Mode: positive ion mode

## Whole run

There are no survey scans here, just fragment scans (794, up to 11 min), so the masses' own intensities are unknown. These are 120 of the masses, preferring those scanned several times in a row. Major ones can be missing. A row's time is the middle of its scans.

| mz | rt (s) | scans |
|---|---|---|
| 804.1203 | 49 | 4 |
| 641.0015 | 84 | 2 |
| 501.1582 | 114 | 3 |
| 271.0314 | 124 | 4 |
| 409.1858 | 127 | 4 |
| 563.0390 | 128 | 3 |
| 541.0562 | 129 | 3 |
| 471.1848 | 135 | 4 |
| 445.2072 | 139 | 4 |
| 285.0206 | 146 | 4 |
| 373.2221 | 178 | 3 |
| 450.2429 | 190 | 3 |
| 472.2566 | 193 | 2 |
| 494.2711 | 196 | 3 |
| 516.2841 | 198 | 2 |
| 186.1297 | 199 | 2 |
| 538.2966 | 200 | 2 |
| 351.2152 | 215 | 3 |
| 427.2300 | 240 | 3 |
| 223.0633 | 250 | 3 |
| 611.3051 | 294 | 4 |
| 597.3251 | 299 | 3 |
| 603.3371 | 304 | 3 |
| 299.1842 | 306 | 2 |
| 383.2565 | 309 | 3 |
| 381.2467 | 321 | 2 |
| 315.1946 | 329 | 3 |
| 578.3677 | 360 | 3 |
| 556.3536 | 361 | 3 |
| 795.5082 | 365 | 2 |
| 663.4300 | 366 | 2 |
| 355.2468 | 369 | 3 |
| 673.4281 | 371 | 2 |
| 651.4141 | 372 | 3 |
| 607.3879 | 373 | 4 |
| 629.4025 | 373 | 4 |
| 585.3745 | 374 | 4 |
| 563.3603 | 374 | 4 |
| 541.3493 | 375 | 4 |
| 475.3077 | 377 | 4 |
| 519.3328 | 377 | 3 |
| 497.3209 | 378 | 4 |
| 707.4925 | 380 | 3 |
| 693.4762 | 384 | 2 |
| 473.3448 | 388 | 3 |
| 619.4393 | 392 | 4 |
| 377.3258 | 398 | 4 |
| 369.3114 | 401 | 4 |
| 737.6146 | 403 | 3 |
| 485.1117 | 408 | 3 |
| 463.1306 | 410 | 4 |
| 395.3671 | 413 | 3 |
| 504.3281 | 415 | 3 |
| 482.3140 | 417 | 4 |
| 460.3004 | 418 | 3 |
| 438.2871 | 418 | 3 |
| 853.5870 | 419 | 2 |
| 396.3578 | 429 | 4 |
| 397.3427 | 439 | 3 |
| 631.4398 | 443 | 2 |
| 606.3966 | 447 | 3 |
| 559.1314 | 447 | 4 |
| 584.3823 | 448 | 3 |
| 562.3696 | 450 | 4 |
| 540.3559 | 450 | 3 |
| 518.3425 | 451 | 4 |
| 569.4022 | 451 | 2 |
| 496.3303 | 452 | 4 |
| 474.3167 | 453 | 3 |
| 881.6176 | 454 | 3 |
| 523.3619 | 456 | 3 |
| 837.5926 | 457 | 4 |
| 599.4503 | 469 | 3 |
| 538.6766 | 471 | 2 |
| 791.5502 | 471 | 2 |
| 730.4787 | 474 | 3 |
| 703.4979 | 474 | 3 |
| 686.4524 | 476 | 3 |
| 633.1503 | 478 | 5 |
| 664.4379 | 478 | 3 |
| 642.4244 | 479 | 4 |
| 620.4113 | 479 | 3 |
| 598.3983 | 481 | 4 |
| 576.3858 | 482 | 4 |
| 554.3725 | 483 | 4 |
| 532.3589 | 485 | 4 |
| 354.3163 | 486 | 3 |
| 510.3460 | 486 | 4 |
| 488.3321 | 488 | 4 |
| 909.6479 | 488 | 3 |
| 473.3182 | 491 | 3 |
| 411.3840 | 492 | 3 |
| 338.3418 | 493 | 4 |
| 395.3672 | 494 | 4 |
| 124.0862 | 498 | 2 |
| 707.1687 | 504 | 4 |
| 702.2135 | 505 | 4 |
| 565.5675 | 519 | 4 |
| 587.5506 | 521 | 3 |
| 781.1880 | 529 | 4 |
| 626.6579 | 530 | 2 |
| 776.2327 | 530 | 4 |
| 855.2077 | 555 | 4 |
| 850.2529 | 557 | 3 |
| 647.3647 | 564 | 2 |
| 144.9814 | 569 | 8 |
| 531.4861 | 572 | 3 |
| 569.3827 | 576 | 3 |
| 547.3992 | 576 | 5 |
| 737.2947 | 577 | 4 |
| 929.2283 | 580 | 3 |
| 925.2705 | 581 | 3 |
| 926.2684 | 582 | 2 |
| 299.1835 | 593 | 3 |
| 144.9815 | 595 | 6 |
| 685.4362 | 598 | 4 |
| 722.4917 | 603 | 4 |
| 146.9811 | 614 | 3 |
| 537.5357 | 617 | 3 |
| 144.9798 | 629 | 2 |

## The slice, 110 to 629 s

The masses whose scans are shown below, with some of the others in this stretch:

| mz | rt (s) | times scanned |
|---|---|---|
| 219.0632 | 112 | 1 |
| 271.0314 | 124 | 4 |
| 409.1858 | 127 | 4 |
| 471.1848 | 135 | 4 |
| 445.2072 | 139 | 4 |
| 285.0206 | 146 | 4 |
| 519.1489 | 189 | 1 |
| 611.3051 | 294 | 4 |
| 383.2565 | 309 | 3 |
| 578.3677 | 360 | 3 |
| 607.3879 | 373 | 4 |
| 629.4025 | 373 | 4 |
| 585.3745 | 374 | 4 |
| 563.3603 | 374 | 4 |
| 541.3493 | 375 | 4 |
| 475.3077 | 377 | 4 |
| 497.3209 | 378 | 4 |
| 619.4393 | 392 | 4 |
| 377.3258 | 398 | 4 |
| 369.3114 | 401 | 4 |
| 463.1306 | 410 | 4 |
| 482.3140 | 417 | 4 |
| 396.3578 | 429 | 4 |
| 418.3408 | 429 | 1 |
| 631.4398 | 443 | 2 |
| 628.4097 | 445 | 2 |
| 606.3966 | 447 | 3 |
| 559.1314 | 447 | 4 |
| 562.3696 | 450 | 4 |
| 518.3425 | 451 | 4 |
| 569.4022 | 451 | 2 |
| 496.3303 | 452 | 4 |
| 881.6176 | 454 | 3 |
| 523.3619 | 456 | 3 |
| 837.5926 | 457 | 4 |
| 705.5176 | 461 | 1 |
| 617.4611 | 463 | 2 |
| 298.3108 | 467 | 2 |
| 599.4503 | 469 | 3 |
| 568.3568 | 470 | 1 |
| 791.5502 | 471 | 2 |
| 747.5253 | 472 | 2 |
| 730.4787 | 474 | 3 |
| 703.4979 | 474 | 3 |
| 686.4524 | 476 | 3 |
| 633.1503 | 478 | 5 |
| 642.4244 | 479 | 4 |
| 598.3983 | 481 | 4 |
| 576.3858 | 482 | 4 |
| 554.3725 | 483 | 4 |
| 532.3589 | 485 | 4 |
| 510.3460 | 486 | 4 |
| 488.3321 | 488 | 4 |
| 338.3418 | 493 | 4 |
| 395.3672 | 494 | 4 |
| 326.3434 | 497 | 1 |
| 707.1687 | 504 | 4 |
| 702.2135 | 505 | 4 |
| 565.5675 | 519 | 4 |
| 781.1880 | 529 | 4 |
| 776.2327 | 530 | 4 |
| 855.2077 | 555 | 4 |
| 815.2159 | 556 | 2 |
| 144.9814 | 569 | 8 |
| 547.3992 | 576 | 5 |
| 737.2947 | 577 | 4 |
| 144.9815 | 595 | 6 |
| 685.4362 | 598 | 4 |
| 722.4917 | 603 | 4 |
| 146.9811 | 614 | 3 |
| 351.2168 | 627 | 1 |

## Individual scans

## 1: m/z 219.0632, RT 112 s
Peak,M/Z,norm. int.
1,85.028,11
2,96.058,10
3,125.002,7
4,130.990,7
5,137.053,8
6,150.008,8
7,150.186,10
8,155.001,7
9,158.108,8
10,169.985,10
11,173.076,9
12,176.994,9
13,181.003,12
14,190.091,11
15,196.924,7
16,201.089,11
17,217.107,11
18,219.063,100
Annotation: Composition C10H12NaO4+; not identified further. This ion alone may not settle the call.

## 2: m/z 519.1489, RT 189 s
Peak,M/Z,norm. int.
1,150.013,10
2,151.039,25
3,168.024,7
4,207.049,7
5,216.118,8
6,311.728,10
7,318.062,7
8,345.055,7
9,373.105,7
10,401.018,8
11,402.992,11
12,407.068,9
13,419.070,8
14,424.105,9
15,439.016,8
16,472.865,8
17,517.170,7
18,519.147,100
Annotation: Best ion formula, uncertain: C23H28NaO12+. This ion alone may not settle the call.

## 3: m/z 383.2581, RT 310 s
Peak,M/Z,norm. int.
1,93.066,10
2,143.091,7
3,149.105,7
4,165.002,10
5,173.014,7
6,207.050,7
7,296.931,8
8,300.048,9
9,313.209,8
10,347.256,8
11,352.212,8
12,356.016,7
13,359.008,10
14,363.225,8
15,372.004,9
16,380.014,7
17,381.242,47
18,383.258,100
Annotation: Best ion formula, uncertain: C25H35O3+.

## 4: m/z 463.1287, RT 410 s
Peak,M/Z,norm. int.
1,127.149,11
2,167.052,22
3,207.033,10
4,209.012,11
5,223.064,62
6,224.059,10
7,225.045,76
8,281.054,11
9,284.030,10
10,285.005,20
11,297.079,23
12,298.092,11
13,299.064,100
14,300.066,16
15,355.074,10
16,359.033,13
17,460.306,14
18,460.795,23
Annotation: Formula candidates: C20H23N4O7S+, score 0.12. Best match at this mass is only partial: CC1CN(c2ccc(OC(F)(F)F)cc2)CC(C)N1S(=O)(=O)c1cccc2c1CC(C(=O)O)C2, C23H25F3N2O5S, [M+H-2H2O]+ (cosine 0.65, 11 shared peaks).

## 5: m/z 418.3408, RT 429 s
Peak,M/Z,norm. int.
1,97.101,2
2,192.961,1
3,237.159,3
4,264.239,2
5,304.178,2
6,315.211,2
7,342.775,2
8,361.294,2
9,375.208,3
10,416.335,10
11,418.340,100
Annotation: Best ion formula, uncertain: C23H45N3NaO2+. This ion alone may not settle the call.

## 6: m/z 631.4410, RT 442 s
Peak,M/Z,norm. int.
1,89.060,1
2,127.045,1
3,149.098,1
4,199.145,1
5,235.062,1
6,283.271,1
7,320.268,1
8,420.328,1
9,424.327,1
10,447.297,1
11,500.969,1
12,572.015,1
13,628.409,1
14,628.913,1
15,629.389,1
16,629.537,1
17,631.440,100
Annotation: Best ion formula, uncertain: C32H64NaO10+. This scan alone may not settle the call.

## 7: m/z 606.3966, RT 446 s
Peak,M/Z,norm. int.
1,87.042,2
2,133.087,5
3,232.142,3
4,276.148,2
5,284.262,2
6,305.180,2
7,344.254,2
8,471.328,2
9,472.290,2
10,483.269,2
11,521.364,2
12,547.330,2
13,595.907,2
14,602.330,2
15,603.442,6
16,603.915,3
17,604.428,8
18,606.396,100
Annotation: Not annotated.

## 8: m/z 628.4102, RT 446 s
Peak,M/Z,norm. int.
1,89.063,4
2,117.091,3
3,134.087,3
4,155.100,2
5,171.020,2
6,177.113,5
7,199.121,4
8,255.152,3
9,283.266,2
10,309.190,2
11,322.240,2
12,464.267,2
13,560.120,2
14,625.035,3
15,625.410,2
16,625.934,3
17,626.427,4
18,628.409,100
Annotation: Best ion formula, uncertain: C30H62NO10S+. This scan alone may not settle the call.

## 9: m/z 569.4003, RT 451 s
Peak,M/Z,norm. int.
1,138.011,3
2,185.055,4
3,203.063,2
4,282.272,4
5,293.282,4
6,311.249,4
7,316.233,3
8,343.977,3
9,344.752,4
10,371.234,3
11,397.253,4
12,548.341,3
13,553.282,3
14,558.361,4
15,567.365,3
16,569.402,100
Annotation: Best ion formula, uncertain: C30H58NaO8+. This scan alone may not settle the call.

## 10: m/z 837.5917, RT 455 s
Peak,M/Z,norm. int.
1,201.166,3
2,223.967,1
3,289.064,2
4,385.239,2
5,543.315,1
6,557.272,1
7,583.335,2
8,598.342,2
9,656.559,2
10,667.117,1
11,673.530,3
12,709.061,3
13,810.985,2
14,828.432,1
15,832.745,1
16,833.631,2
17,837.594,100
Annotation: Best ion formula, uncertain: C42H86NaO14+. This ion alone may not settle the call.

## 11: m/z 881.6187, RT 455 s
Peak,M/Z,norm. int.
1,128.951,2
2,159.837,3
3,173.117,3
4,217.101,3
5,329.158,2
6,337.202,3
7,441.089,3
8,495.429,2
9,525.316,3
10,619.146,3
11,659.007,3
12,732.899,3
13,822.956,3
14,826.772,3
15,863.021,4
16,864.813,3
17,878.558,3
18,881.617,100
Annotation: Best ion formula, uncertain: C44H90NaO15+. This ion alone may not settle the call.

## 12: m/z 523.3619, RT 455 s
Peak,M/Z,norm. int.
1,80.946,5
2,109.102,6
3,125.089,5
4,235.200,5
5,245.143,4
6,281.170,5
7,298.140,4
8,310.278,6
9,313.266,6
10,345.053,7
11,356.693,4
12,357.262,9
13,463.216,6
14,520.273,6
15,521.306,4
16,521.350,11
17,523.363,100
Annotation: Best ion formula, uncertain: C28H52NaO7+. This scan alone may not settle the call.

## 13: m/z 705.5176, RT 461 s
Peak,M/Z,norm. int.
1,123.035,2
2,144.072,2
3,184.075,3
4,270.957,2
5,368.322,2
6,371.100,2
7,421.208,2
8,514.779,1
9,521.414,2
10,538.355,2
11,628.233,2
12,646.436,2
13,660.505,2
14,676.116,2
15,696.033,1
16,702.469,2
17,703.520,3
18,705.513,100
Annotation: Best ion formula, uncertain: C37H74N2O8P+.

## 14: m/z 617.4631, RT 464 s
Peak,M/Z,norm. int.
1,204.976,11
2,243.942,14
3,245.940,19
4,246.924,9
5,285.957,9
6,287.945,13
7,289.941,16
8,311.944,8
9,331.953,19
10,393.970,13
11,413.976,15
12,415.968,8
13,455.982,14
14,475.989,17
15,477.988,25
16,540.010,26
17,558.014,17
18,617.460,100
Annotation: Best ion formula, uncertain: C32H66NaO9+. This ion alone may not settle the call. Much of the strong signal is not assigned to this ion.

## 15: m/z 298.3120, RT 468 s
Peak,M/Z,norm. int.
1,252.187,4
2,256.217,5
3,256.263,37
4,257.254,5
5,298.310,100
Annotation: Likely formula C19H39NO ([M+H]+, ion C19H40NO+). This scan alone may not settle the call.
Assigned peaks: 256.263 = C16H34NO+ loss of C3H6 | 298.310 = C19H40NO+ precursor

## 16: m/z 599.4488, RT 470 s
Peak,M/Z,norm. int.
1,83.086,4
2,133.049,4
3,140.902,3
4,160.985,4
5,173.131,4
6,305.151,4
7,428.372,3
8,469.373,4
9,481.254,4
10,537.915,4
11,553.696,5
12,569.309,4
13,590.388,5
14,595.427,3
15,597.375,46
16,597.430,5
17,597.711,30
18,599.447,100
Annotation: Fragments with one fitting formula: 83.086 C6H11+.

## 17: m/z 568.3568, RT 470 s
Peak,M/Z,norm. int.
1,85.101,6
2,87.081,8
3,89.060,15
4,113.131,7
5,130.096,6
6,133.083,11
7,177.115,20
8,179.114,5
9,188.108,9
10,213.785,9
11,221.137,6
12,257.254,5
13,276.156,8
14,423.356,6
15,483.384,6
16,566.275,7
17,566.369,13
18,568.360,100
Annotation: Fragments with one fitting formula: 89.060 C4H9O2+, 87.081 C5H11O+, 85.101 C6H13+. Often a marker: 89.060 (polyethylene glycol unit); isomers are possible.

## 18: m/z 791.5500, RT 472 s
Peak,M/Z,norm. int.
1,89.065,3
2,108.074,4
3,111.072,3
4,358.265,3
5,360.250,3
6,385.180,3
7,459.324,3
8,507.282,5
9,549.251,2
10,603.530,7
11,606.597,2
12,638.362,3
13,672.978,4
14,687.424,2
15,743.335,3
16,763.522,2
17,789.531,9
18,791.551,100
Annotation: Best ion formula, uncertain: C41H80N2O10P+. This scan alone may not settle the call.

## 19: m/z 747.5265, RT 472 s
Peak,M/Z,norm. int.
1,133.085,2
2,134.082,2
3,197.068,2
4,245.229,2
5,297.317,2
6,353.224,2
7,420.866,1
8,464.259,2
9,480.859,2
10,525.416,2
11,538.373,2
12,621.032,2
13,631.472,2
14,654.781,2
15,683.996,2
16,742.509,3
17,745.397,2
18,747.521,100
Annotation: Best ion formula, uncertain: C38H76NaO12+. This scan alone may not settle the call.

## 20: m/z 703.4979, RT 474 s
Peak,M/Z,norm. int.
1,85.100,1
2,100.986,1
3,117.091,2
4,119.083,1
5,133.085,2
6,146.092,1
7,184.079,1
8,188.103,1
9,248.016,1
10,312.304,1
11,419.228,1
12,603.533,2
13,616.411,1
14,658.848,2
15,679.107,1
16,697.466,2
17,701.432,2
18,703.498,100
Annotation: Best ion formula, uncertain: C36H72NaO11+. This scan alone may not settle the call.

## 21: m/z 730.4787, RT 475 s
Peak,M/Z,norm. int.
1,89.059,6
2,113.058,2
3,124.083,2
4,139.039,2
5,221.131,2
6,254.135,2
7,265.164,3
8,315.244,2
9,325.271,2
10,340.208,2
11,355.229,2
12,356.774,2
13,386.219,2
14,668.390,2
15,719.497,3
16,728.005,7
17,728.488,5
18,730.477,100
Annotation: Fragments with one fitting formula: 139.039 C7H7O3+, 89.059 C4H9O2+. Often a marker: 89.059 (polyethylene glycol unit); isomers are possible.

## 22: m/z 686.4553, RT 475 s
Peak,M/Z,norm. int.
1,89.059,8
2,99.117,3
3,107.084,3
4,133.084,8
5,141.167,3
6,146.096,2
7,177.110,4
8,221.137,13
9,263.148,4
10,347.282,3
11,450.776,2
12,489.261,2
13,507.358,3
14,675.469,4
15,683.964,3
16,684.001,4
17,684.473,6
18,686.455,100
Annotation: Fragments with one fitting formula: 146.096 C10H12N+, 99.117 C7H15+, 89.059 C4H9O2+. Often a marker: 89.059 (polyethylene glycol unit); isomers are possible.

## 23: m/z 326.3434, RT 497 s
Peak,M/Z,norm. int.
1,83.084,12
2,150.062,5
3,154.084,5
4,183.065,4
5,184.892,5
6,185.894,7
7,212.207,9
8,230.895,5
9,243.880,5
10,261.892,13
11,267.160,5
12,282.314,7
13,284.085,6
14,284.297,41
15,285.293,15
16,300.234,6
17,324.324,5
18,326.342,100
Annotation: Best ion formula, uncertain: C21H44NO+. This scan alone may not settle the call.

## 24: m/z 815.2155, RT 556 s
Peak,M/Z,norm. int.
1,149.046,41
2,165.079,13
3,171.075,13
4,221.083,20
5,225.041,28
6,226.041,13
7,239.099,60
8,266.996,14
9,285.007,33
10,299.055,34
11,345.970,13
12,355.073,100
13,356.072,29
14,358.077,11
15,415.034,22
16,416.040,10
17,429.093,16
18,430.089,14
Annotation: Reads as siloxane background ion. This scan alone may not settle the call.

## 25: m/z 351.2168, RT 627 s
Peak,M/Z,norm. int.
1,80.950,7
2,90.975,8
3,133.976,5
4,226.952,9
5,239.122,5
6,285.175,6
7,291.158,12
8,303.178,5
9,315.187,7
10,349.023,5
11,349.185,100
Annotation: Best ion formula, uncertain: C20H31O5+. Much of the strong signal is not assigned to this ion.

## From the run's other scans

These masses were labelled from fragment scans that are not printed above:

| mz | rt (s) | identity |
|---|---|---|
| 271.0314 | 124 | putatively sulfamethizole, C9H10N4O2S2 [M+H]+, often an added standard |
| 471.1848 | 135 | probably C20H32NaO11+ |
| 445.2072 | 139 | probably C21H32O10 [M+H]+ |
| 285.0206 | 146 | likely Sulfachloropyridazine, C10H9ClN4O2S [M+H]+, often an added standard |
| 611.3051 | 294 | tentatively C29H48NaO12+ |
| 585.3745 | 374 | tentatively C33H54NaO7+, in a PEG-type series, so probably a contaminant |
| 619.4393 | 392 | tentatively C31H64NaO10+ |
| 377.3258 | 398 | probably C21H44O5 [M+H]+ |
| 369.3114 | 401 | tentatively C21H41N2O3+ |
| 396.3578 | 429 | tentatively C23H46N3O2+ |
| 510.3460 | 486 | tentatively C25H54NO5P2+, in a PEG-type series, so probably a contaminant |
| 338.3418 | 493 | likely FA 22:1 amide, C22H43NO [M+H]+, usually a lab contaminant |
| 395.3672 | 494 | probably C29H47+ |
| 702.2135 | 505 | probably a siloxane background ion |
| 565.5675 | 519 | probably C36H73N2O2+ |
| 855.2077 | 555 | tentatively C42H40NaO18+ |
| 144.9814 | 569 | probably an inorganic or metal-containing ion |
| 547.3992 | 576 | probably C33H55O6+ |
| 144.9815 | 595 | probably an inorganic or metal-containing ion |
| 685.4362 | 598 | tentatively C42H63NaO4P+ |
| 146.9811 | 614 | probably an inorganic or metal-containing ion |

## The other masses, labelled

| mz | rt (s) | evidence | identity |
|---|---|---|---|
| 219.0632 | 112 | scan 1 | probably C10H12NaO4+ |
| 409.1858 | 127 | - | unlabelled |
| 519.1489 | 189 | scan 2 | tentatively C23H28NaO12+ |
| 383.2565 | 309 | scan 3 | tentatively C25H35O3+ |
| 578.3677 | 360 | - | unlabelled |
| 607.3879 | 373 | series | likely an ethoxylated polymer, in a series 44.026 Da apart in neutral mass |
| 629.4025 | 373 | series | likely an ethoxylated polymer, in a series 44.026 Da apart in neutral mass |
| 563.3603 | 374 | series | likely an ethoxylated polymer, in a series 44.026 Da apart in neutral mass |
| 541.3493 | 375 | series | likely an ethoxylated polymer, in a series 44.026 Da apart in neutral mass |
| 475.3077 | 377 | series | likely an ethoxylated polymer, in a series 44.026 Da apart in neutral mass |
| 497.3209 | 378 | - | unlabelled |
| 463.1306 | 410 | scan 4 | unlabelled |
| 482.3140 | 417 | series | likely an ethoxylated polymer, in a series 44.026 Da apart in neutral mass |
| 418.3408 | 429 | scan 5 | tentatively C23H45N3NaO2+ |
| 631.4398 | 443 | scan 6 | tentatively C32H64NaO10+ |
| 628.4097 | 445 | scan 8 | tentatively C30H62NO10S+, in a PEG-type series, so probably a contaminant |
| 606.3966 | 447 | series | likely an ethoxylated polymer, in a series 44.026 Da apart in neutral mass |
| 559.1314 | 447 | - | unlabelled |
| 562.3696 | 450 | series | likely an ethoxylated polymer, in a series 44.026 Da apart in neutral mass |
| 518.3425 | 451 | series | likely an ethoxylated polymer, in a series 44.026 Da apart in neutral mass |
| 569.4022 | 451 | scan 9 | tentatively C30H58NaO8+ |
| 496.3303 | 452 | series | likely an ethoxylated polymer, in a series 44.026 Da apart in neutral mass |
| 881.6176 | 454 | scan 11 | tentatively C44H90NaO15+ |
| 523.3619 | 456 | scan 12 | tentatively C28H52NaO7+ |
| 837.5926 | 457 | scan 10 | tentatively C42H86NaO14+ |
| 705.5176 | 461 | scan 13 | tentatively C37H74N2O8P+ |
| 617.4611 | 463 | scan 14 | tentatively C32H66NaO9+ (the spectrum may be mixed) |
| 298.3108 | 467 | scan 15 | probably C19H39NO [M+H]+ |
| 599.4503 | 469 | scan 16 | unlabelled |
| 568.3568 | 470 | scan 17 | unlabelled |
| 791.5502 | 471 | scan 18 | tentatively C41H80N2O10P+ |
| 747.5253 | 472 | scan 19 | tentatively C38H76NaO12+ |
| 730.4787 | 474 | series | likely an ethoxylated polymer, in a series 44.026 Da apart in neutral mass |
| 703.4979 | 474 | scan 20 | tentatively C36H72NaO11+ |
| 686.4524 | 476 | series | likely an ethoxylated polymer, in a series 44.026 Da apart in neutral mass |
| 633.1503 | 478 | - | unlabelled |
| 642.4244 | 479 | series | likely an ethoxylated polymer, in a series 44.026 Da apart in neutral mass |
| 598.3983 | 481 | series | likely an ethoxylated polymer, in a series 44.026 Da apart in neutral mass |
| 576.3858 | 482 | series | likely an ethoxylated polymer, in a series 44.026 Da apart in neutral mass |
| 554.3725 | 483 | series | likely an ethoxylated polymer, in a series 44.026 Da apart in neutral mass |
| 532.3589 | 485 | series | likely an ethoxylated polymer, in a series 44.026 Da apart in neutral mass |
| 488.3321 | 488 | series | likely an ethoxylated polymer, in a series 44.026 Da apart in neutral mass |
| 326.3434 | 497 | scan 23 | tentatively C21H44NO+ |
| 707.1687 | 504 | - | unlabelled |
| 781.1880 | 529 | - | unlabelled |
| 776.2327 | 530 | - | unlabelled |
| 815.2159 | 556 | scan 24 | probably a siloxane background ion |
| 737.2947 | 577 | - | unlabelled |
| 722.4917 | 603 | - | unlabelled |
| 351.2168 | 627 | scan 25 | tentatively C20H31O5+ (the spectrum may be mixed) |